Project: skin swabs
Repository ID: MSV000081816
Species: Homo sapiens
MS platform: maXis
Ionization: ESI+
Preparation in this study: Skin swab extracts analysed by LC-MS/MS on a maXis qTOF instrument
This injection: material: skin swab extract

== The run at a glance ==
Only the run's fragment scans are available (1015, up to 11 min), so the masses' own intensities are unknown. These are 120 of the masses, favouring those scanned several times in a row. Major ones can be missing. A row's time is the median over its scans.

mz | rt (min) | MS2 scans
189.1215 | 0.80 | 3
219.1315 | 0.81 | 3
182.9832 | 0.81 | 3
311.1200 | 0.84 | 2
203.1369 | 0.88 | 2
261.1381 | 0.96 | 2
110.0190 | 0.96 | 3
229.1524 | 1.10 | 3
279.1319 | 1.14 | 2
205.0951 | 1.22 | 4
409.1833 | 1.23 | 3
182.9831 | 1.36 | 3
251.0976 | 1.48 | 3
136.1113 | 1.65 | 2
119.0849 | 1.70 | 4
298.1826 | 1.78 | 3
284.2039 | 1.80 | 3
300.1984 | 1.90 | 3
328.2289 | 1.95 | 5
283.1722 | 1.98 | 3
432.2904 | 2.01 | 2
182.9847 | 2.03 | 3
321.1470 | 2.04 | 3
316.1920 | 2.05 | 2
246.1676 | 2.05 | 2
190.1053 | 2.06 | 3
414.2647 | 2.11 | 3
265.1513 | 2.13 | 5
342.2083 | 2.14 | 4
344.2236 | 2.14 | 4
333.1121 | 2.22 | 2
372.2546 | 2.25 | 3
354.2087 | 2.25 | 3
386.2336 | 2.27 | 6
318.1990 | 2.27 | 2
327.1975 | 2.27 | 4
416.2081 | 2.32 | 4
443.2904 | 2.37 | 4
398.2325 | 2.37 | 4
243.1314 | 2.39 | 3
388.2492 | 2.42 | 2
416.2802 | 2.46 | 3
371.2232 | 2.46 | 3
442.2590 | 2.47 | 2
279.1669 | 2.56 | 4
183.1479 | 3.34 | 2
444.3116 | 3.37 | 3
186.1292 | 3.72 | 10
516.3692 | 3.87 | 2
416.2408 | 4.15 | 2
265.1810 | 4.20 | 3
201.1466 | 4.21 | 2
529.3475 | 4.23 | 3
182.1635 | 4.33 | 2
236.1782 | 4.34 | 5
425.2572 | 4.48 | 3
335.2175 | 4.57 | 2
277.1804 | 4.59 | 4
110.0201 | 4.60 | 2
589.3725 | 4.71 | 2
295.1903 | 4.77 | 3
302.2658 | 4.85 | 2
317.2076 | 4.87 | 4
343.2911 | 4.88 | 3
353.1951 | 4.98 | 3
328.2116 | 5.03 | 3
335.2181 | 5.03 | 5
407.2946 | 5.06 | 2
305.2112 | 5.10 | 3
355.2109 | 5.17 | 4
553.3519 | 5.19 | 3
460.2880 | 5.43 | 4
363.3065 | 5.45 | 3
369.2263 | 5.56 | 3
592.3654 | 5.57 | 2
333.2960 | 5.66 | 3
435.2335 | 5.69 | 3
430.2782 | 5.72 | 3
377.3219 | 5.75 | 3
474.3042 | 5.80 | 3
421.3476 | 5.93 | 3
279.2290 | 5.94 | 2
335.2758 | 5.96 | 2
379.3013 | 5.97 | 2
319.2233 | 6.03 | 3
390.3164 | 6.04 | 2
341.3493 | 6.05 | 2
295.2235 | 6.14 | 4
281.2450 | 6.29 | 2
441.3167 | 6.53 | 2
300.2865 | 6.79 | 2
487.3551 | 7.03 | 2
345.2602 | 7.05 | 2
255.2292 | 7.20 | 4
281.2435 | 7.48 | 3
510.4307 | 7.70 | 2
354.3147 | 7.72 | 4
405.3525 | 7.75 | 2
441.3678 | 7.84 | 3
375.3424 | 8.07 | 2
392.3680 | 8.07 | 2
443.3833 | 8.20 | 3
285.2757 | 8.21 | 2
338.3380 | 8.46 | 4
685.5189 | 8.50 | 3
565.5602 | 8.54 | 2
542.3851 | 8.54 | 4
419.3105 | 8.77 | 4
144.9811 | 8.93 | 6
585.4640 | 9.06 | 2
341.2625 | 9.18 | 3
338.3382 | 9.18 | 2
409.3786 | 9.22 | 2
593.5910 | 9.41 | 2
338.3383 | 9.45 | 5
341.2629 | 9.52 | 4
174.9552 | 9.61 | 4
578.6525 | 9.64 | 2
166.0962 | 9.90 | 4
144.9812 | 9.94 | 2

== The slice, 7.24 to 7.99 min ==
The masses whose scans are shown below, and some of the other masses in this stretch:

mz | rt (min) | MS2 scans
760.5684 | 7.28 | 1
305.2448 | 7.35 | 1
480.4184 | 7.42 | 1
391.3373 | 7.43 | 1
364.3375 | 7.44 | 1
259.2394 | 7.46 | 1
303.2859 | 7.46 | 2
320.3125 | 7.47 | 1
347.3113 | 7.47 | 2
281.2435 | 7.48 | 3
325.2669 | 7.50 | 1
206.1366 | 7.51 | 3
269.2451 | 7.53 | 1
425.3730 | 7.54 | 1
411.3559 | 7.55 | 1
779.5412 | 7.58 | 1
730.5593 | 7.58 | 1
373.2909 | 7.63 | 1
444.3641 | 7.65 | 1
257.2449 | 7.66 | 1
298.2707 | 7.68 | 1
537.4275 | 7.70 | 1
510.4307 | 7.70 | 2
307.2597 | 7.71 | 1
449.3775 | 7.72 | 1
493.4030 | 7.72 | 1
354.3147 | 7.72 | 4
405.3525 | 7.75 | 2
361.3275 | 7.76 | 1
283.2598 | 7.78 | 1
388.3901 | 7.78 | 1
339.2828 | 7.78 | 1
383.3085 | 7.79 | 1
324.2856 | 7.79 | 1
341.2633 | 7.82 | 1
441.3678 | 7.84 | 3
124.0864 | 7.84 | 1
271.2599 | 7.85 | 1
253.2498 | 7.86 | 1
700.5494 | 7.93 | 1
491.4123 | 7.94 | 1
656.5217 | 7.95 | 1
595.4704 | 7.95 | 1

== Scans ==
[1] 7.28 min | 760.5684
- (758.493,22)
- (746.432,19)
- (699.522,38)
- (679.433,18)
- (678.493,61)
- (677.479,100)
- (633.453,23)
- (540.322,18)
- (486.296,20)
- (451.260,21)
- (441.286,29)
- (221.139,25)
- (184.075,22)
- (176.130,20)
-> Ion formula probably C38H82NO13+. A better scan would help confirm this.

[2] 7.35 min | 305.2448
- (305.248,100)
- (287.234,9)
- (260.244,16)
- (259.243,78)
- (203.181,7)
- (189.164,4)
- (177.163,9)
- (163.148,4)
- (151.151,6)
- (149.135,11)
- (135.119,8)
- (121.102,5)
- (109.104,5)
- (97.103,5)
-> Ion formula probably C20H33O2+.
Peak assignments:
- 97.103 C7H13+
- 121.102 C9H13+ loss of C11H20O2
- 163.148 C12H19+ loss of C8H14O2
- 177.163 C13H21+ loss of C7H12O2
- 189.164 C14H21+ loss of C6H12O2
- 203.181 C15H23+ loss of C5H10O2
- 259.243 C19H31+ loss of CH2O2
- 287.234 C20H31O+ loss of H2O
- 305.248 C20H33O2+ (precursor)

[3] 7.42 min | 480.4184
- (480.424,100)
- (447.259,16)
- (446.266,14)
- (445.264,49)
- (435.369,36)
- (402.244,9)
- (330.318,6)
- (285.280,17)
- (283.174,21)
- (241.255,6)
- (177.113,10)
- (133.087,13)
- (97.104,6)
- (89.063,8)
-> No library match. No formula scored well.

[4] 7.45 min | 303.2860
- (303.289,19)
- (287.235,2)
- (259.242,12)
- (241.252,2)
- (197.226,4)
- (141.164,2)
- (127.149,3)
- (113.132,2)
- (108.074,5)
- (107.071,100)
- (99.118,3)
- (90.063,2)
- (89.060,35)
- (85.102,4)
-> [M+H]+ of C18H38O3; a weak lead is 2-(2-tetradecoxyethoxy)ethanol, CCCCCCCCCCCCCCOCCOCCO or something close to it.
Peak assignments:
- 85.102 C6H13+
- 107.071 C4H11O3+ loss of C14H28
- 303.289 C18H39O3+ (precursor)

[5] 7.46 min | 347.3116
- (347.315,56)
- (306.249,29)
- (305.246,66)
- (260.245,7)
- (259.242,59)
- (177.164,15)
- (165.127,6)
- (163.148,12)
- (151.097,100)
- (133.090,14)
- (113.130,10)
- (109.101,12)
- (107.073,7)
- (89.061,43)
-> Likely formula C20H42O4 ([M+H]+, ion C20H43O4+). A better scan would help confirm this.
Peak assignments:
- 109.101 C8H13+
- 151.097 C6H15O4+ loss of C14H28
- 163.148 C12H19+
- 165.127 C11H17O+
- 177.164 C13H21+
- 259.242 C19H31+
- 347.315 C20H43O4+ (precursor)
Chance of each structure for C20H42O4 [M+H]+:
- 2-[2-(2-tetradecoxyethoxy)ethoxy]ethanol, CCCCCCCCCCCCCCOCCOCCOCCO (0.31)
- not listed (0.69)

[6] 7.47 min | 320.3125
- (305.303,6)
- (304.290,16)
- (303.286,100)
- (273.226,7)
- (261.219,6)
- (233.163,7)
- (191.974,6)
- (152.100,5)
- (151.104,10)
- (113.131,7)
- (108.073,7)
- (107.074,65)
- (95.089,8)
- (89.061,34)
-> Elutes with scan 4, and together they fit one molecule, C18H38O3, as [M+H]+ there and [M+NH4]+ here. From this scan alone: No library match. No formula scored well. Neutral losses: NH3 to 303.286. Low-mass fragments fit 113.131 C8H17+, 89.061 C4H9O2+. Possible markers: 89.061 (polyethylene glycol unit).

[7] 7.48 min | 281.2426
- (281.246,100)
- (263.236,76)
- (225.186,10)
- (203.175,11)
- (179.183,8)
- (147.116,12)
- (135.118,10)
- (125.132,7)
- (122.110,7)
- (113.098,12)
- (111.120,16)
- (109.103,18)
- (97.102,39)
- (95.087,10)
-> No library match. No formula scored well.

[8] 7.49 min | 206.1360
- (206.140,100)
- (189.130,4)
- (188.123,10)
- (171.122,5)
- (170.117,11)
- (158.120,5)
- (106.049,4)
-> Ion formula probably C9H20NO4+. A better scan would help confirm this.

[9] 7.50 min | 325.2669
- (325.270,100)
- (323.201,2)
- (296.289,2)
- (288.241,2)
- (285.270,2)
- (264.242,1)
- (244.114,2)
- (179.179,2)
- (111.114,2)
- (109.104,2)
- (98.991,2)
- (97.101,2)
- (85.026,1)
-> Comes out with scan 4, and the two masses fit one molecule, C18H38O3, as [M+H]+ there and [M+Na]+ here. The ion is then C18H38NaO3+.

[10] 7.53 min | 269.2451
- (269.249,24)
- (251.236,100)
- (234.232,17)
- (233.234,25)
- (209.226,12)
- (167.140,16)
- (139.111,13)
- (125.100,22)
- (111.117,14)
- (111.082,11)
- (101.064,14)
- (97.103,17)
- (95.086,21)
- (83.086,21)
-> Tentatively the lipid FA 17:1 (C17H32O2, [M+H]+).
Peak assignments:
- 83.086 C6H11+ loss of C11H22O2
- 95.086 C7H11+ loss of C10H22O2
- 111.082 C7H11O+ loss of C10H22O
- 111.117 C8H15+ loss of C9H18O2
- 139.111 C9H15O+ loss of C8H18O
- 209.226 C15H29+ loss of C2H4O2
- 251.236 C17H31O+ loss of H2O
- 269.249 C17H33O2+ (precursor)

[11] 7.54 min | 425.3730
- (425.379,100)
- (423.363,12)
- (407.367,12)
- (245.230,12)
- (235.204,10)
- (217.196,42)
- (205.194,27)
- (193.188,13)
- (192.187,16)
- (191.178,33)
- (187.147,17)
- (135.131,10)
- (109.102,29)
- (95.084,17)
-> Ion formula probably C30H49O+. A better scan would help confirm this.
Peak assignments:
- 95.084 C7H11+
- 109.102 C8H13+
- 187.147 C14H19+
- 191.178 C14H23+
- 205.194 C15H25+
- 217.196 C16H25+
- 235.204 C16H27O+ loss of C14H22
- 407.367 C30H47+ loss of H2O
- 425.379 C30H49O+ (precursor)
Chance of each structure:
- Protopanaxadiol, CC(C)=CCCC(C)(O)C1CCC2(C)C1C(O)CC1C3(C)CCC(O)C(C)(C)C3CCC12C as [M+H-2H2O]+ (0.05)
- Uvaol, CC1CCC2(CO)CCC3(C)C(=CCC4C5(C)CCC(O)C(C)(C)C5CCC43C)C2C1C as [M+H-H2O]+ (0.03)
- Faradiol, CC1=CCC2(C)C(O)CC3(C)C(CCC4C5(C)CCC(O)C(C)(C)C5CCC43C)C2C1C as [M+H-H2O]+ (0.03)
- not listed (0.89)

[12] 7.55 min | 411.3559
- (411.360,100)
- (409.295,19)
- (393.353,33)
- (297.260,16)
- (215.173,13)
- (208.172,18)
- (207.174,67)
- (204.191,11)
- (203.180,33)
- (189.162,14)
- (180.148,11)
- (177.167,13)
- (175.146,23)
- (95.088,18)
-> Ion formula probably C29H45O+. The selected precursor is its M+2 isotope peak.

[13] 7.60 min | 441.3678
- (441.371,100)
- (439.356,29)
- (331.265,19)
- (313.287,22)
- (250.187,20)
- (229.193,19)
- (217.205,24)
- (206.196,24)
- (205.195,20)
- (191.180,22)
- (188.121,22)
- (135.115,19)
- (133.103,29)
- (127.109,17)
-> Ion formula probably C30H49O2+. A better scan would help confirm this.

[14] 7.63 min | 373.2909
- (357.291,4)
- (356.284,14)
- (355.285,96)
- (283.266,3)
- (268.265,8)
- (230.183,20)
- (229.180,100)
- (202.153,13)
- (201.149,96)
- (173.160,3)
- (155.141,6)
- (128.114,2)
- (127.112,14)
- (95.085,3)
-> Ion formula probably C21H41O5+.
Peak assignments:
- 127.112 C8H15O+
- 155.141 C10H19O+
- 201.149 C11H21O3+ loss of C10H20O2
- 229.180 C13H25O3+ loss of C8H16O2
- 355.285 C21H39O4+ loss of H2O

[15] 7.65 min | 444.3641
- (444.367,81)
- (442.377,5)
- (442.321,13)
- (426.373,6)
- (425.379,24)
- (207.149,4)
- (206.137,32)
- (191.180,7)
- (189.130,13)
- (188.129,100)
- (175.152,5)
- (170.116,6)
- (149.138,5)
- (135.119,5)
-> Ion formula probably C25H50NO5+. A better scan would help confirm this.
Peak assignments:
- 170.116 C9H16NO2+
- 188.129 C9H18NO3+
- 191.180 C14H23+
- 206.137 C9H20NO4+
- 444.367 C25H50NO5+ (precursor)

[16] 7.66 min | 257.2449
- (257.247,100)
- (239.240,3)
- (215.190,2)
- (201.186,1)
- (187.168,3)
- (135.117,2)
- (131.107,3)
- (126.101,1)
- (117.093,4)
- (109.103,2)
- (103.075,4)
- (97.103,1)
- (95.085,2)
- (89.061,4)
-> Likely formula C16H32O2 ([M+H]+, ion C16H33O2+). A better scan would help confirm this.
Peak assignments:
- 95.085 C7H11+
- 97.103 C7H13+ loss of C9H20O2
- 103.075 C5H11O2+ loss of C11H22
- 109.103 C8H13+
- 131.107 C7H15O2+ loss of C9H18
- 135.117 C10H15+
- 187.168 C11H23O2+ loss of C5H10
- 201.186 C12H25O2+ loss of C4H8
- 257.247 C16H33O2+ (precursor)
Chance of each structure for C16H32O2 [M+H]+:
- Methyl pentadecanoate, CCCCCCCCCCCCCCC(=O)OC (0.29)
- Ethyl myristate, CCCCCCCCCCCCCC(=O)OCC (0.03)
- not listed (0.68)

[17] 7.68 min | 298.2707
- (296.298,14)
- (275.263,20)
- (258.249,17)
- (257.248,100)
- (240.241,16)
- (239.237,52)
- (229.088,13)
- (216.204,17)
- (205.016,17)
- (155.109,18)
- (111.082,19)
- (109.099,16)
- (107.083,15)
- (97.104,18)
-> Ion formula probably C18H36NO2+. A better scan would help confirm this.
Peak assignments:
- 109.099 C8H13+ loss of C10H23NO2
- 111.082 C7H11O+ loss of C11H25NO
- 239.237 C16H31O+ loss of C2H5NO
- 257.248 C16H33O2+ loss of C2H3N

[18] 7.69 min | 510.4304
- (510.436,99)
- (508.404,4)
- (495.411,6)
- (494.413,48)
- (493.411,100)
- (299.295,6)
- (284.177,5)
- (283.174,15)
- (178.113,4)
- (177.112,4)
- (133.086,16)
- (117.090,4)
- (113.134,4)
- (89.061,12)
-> Ion formula probably C27H60NO7+. This ion alone may not settle the call.
Peak assignments:
- 283.174 C12H27O7+
- 493.411 C27H57O7+ loss of NH3
- 510.436 C27H60NO7+ (precursor)

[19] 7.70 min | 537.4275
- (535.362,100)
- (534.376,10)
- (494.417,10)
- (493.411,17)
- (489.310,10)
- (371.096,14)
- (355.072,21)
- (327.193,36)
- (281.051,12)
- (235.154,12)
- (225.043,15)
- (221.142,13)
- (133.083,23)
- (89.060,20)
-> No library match. No formula scored well. Low-mass fragments fit 89.060 C4H9O2+. Possible markers: 89.060 (polyethylene glycol unit).

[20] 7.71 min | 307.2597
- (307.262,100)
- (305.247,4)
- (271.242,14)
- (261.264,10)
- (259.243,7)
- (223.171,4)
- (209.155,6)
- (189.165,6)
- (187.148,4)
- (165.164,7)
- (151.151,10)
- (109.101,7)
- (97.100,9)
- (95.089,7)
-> The ion is C20H35O2+. A better scan would help confirm this.
Peak assignments:
- 97.100 C7H13+
- 109.101 C8H13+ loss of C12H22O2
- 165.164 C12H21+ loss of C8H14O2
- 189.165 C14H21+ loss of C6H14O2
- 209.155 C13H21O2+ loss of C7H14
- 223.171 C14H23O2+ loss of C6H12
- 259.243 C19H31+ loss of CH4O2
- 271.242 C20H31+ loss of 2 H2O
- 307.262 C20H35O2+ (precursor)

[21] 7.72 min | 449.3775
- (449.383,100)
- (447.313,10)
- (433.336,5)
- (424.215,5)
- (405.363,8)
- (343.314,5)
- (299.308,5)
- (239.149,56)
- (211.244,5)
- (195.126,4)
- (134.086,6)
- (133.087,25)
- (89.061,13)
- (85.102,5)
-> Likely formula C25H52O6 ([M+H]+, ion C25H53O6+). A better scan would help confirm this.
Peak assignments:
- 85.102 C6H13+
- 211.244 C15H31+
- 239.149 C10H23O6+
- 449.383 C25H53O6+ (precursor)
Chance of each structure for C25H52O6 [M+H]+:
- CCCCCCCCCCCCCCCOCCOCCOCCOCCOCCO (0.40)
- not listed (0.60)

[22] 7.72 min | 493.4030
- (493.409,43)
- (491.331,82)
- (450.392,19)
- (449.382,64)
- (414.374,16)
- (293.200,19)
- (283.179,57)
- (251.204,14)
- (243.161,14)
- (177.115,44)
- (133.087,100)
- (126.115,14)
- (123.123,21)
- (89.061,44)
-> The ion is C27H57O7+. A better scan would help confirm this.

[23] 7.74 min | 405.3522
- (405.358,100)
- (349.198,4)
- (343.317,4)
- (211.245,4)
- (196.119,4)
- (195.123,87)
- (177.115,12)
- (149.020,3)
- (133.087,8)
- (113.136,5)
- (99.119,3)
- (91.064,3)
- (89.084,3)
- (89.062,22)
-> Ion formula probably C23H49O5+. A better scan would help confirm this.
Peak assignments:
- 195.123 C8H19O5+
- 343.317 C21H43O3+ loss of C2H6O2
- 405.358 C23H49O5+ (precursor)
Chance of each structure for C23H48O5 [M+H]+:
- 2-[2-[2-(2-pentadecoxyethoxy)ethoxy]ethoxy]ethanol, CCCCCCCCCCCCCCCOCCOCCOCCOCCO (0.27)
- not listed (0.73)

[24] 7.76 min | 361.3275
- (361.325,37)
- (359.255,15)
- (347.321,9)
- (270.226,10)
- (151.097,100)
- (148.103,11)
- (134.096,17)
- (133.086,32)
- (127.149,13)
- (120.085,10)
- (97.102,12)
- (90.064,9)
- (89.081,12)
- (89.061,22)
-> [M+H]+ of C21H44O4; a weak lead is 2-[2-(2-pentadecoxyethoxy)ethoxy]ethanol, CCCCCCCCCCCCCCCOCCOCCOCCO or something close to it.
Peak assignments:
- 97.102 C7H13+
- 127.149 C9H19+
- 151.097 C6H15O4+

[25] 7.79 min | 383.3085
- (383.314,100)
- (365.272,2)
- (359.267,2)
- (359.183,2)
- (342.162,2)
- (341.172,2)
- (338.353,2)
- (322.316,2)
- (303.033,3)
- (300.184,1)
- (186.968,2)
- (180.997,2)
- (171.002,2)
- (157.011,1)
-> Comes out with scan 24, and the two masses fit one molecule, C21H44O4, as [M+H]+ there and [M+Na]+ here. So this ion is probably C21H44NaO4+.

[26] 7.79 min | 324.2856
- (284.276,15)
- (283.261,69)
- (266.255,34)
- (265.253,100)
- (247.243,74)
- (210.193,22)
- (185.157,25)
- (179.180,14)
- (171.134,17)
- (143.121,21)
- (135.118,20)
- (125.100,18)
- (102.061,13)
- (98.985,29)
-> Ion formula probably C20H38NO2+. A better scan would help confirm this.
Peak assignments:
- 135.118 C10H15+ loss of C10H23NO2
- 179.180 C13H23+ loss of C7H15NO2
- 247.243 C18H31+ loss of C2H7NO2
- 265.253 C18H33O+ loss of C2H5NO
- 283.261 C18H35O2+ loss of C2H3N

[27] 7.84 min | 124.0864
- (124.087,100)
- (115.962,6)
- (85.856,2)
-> Ion formula probably C6H10N3+. A better scan would help confirm this.

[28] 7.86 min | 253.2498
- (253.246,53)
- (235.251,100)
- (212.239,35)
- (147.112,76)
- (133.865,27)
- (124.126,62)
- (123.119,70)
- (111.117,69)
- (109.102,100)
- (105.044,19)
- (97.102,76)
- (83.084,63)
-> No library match. No formula scored well. Low-mass fragments fit 111.117 C8H15+, 83.084 C6H11+.

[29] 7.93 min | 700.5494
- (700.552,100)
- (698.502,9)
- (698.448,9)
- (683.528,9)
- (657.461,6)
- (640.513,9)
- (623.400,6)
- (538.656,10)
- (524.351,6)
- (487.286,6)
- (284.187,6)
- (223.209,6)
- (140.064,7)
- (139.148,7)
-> Ion formula probably C36H78NO11+. A better scan would help confirm this.

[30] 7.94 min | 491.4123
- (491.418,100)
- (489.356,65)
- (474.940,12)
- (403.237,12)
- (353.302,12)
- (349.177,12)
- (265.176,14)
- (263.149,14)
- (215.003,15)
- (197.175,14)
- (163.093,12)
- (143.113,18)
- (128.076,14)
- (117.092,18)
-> Ion formula probably C28H56N2NaO3+. This ion alone may not settle the call.

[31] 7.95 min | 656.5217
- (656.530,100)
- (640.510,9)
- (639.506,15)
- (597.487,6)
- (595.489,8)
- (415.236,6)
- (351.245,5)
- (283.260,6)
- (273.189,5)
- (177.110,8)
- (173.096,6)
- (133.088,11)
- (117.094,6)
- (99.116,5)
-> Ion formula probably C34H74NO10+. A better scan would help confirm this.

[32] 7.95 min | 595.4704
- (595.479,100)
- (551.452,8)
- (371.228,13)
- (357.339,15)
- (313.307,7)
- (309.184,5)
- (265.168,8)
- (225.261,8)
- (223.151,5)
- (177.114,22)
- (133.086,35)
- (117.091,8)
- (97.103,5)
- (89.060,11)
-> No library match. No formula scored well. Low-mass fragments fit 89.060 C4H9O2+. Possible markers: 89.060 (polyethylene glycol unit).

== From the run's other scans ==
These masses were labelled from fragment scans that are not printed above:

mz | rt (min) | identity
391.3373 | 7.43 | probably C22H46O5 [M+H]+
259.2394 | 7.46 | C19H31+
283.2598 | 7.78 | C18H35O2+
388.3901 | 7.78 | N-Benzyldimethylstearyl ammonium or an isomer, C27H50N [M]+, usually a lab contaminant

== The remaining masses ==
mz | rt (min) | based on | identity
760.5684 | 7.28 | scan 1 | tentatively C38H82NO13+
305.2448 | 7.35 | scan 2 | tentatively C20H33O2+
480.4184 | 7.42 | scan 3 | no label
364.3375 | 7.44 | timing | probably [M+NH4]+ of the molecule that gives 347.3113 (C20H42O4)
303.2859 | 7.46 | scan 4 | tentatively 2-(2-tetradecoxyethoxy)ethanol or an isomer, C18H38O3 [M+H]+, usually a lab contaminant
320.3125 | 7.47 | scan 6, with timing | probably [M+NH4]+ of the molecule that gives 303.2859 (tentatively 2-(2-tetradecoxyethoxy)ethanol or an isomer), usually a lab contaminant
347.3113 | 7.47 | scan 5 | probably C20H42O4 [M+H]+
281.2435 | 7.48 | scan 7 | no label
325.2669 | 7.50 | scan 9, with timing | probably [M+Na]+ of the molecule that gives 303.2859 (tentatively 2-(2-tetradecoxyethoxy)ethanol or an isomer), usually a lab contaminant
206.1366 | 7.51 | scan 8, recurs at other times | tentatively C9H20NO4+ (perhaps background, or a peak's tail)
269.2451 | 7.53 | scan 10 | tentatively FA 17:1, C17H32O2 [M+H]+
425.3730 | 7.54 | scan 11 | tentatively C30H49O+
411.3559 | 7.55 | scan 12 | perhaps an isotope peak of C29H45O+
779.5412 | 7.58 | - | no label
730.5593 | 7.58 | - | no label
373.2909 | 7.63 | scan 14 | tentatively C21H41O5+
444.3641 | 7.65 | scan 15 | tentatively C25H50NO5+
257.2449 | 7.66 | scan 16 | probably C16H32O2 [M+H]+
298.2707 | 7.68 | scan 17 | tentatively C18H36NO2+
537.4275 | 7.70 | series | likely an ethoxylated polymer, in a series 44.026 Da apart in neutral mass
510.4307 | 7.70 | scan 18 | tentatively C27H60NO7+
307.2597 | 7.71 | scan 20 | probably C20H35O2+
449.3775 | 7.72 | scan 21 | probably C25H52O6 [M+H]+, in a PEG-type series, so probably a contaminant
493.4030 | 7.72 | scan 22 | probably C27H57O7+, in a PEG-type series, so probably a contaminant
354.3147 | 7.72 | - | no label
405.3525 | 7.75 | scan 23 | tentatively C23H49O5+, in a PEG-type series, so probably a contaminant
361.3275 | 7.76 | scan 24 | tentatively 2-[2-(2-pentadecoxyethoxy)ethoxy]ethanol or an isomer, C21H44O4 [M+H]+, usually a lab contaminant
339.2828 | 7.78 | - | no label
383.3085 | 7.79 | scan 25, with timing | probably [M+Na]+ of the molecule that gives 361.3275 (tentatively 2-[2-(2-pentadecoxyethoxy)ethoxy]ethanol or an isomer), usually a lab contaminant
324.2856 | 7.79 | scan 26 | tentatively C20H38NO2+
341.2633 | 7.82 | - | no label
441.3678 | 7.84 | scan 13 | tentatively C30H49O2+
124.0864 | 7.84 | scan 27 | tentatively C6H10N3+
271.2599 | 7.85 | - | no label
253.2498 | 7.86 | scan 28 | no label
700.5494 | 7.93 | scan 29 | tentatively C36H78NO11+
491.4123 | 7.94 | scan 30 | tentatively C28H56N2NaO3+
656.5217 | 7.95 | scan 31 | tentatively C34H74NO10+
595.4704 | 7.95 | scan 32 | no label

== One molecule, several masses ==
- At 7.46 min, 3 masses probably come from one molecule, tentatively 2-(2-tetradecoxyethoxy)ethanol or an isomer (C18H38O3), usually a lab contaminant: 303.2859 [M+H]+, 325.2669 [M+Na]+ and 320.3125 [M+NH4]+.
- At 7.47 min, 2 masses probably come from one molecule, C20H42O4: 347.3113 [M+H]+ and 364.3375 [M+NH4]+.
- At 7.76 min, 2 masses probably come from one molecule, tentatively 2-[2-(2-pentadecoxyethoxy)ethoxy]ethanol or an isomer (C21H44O4), usually a lab contaminant: 361.3275 [M+H]+ and 383.3085 [M+Na]+.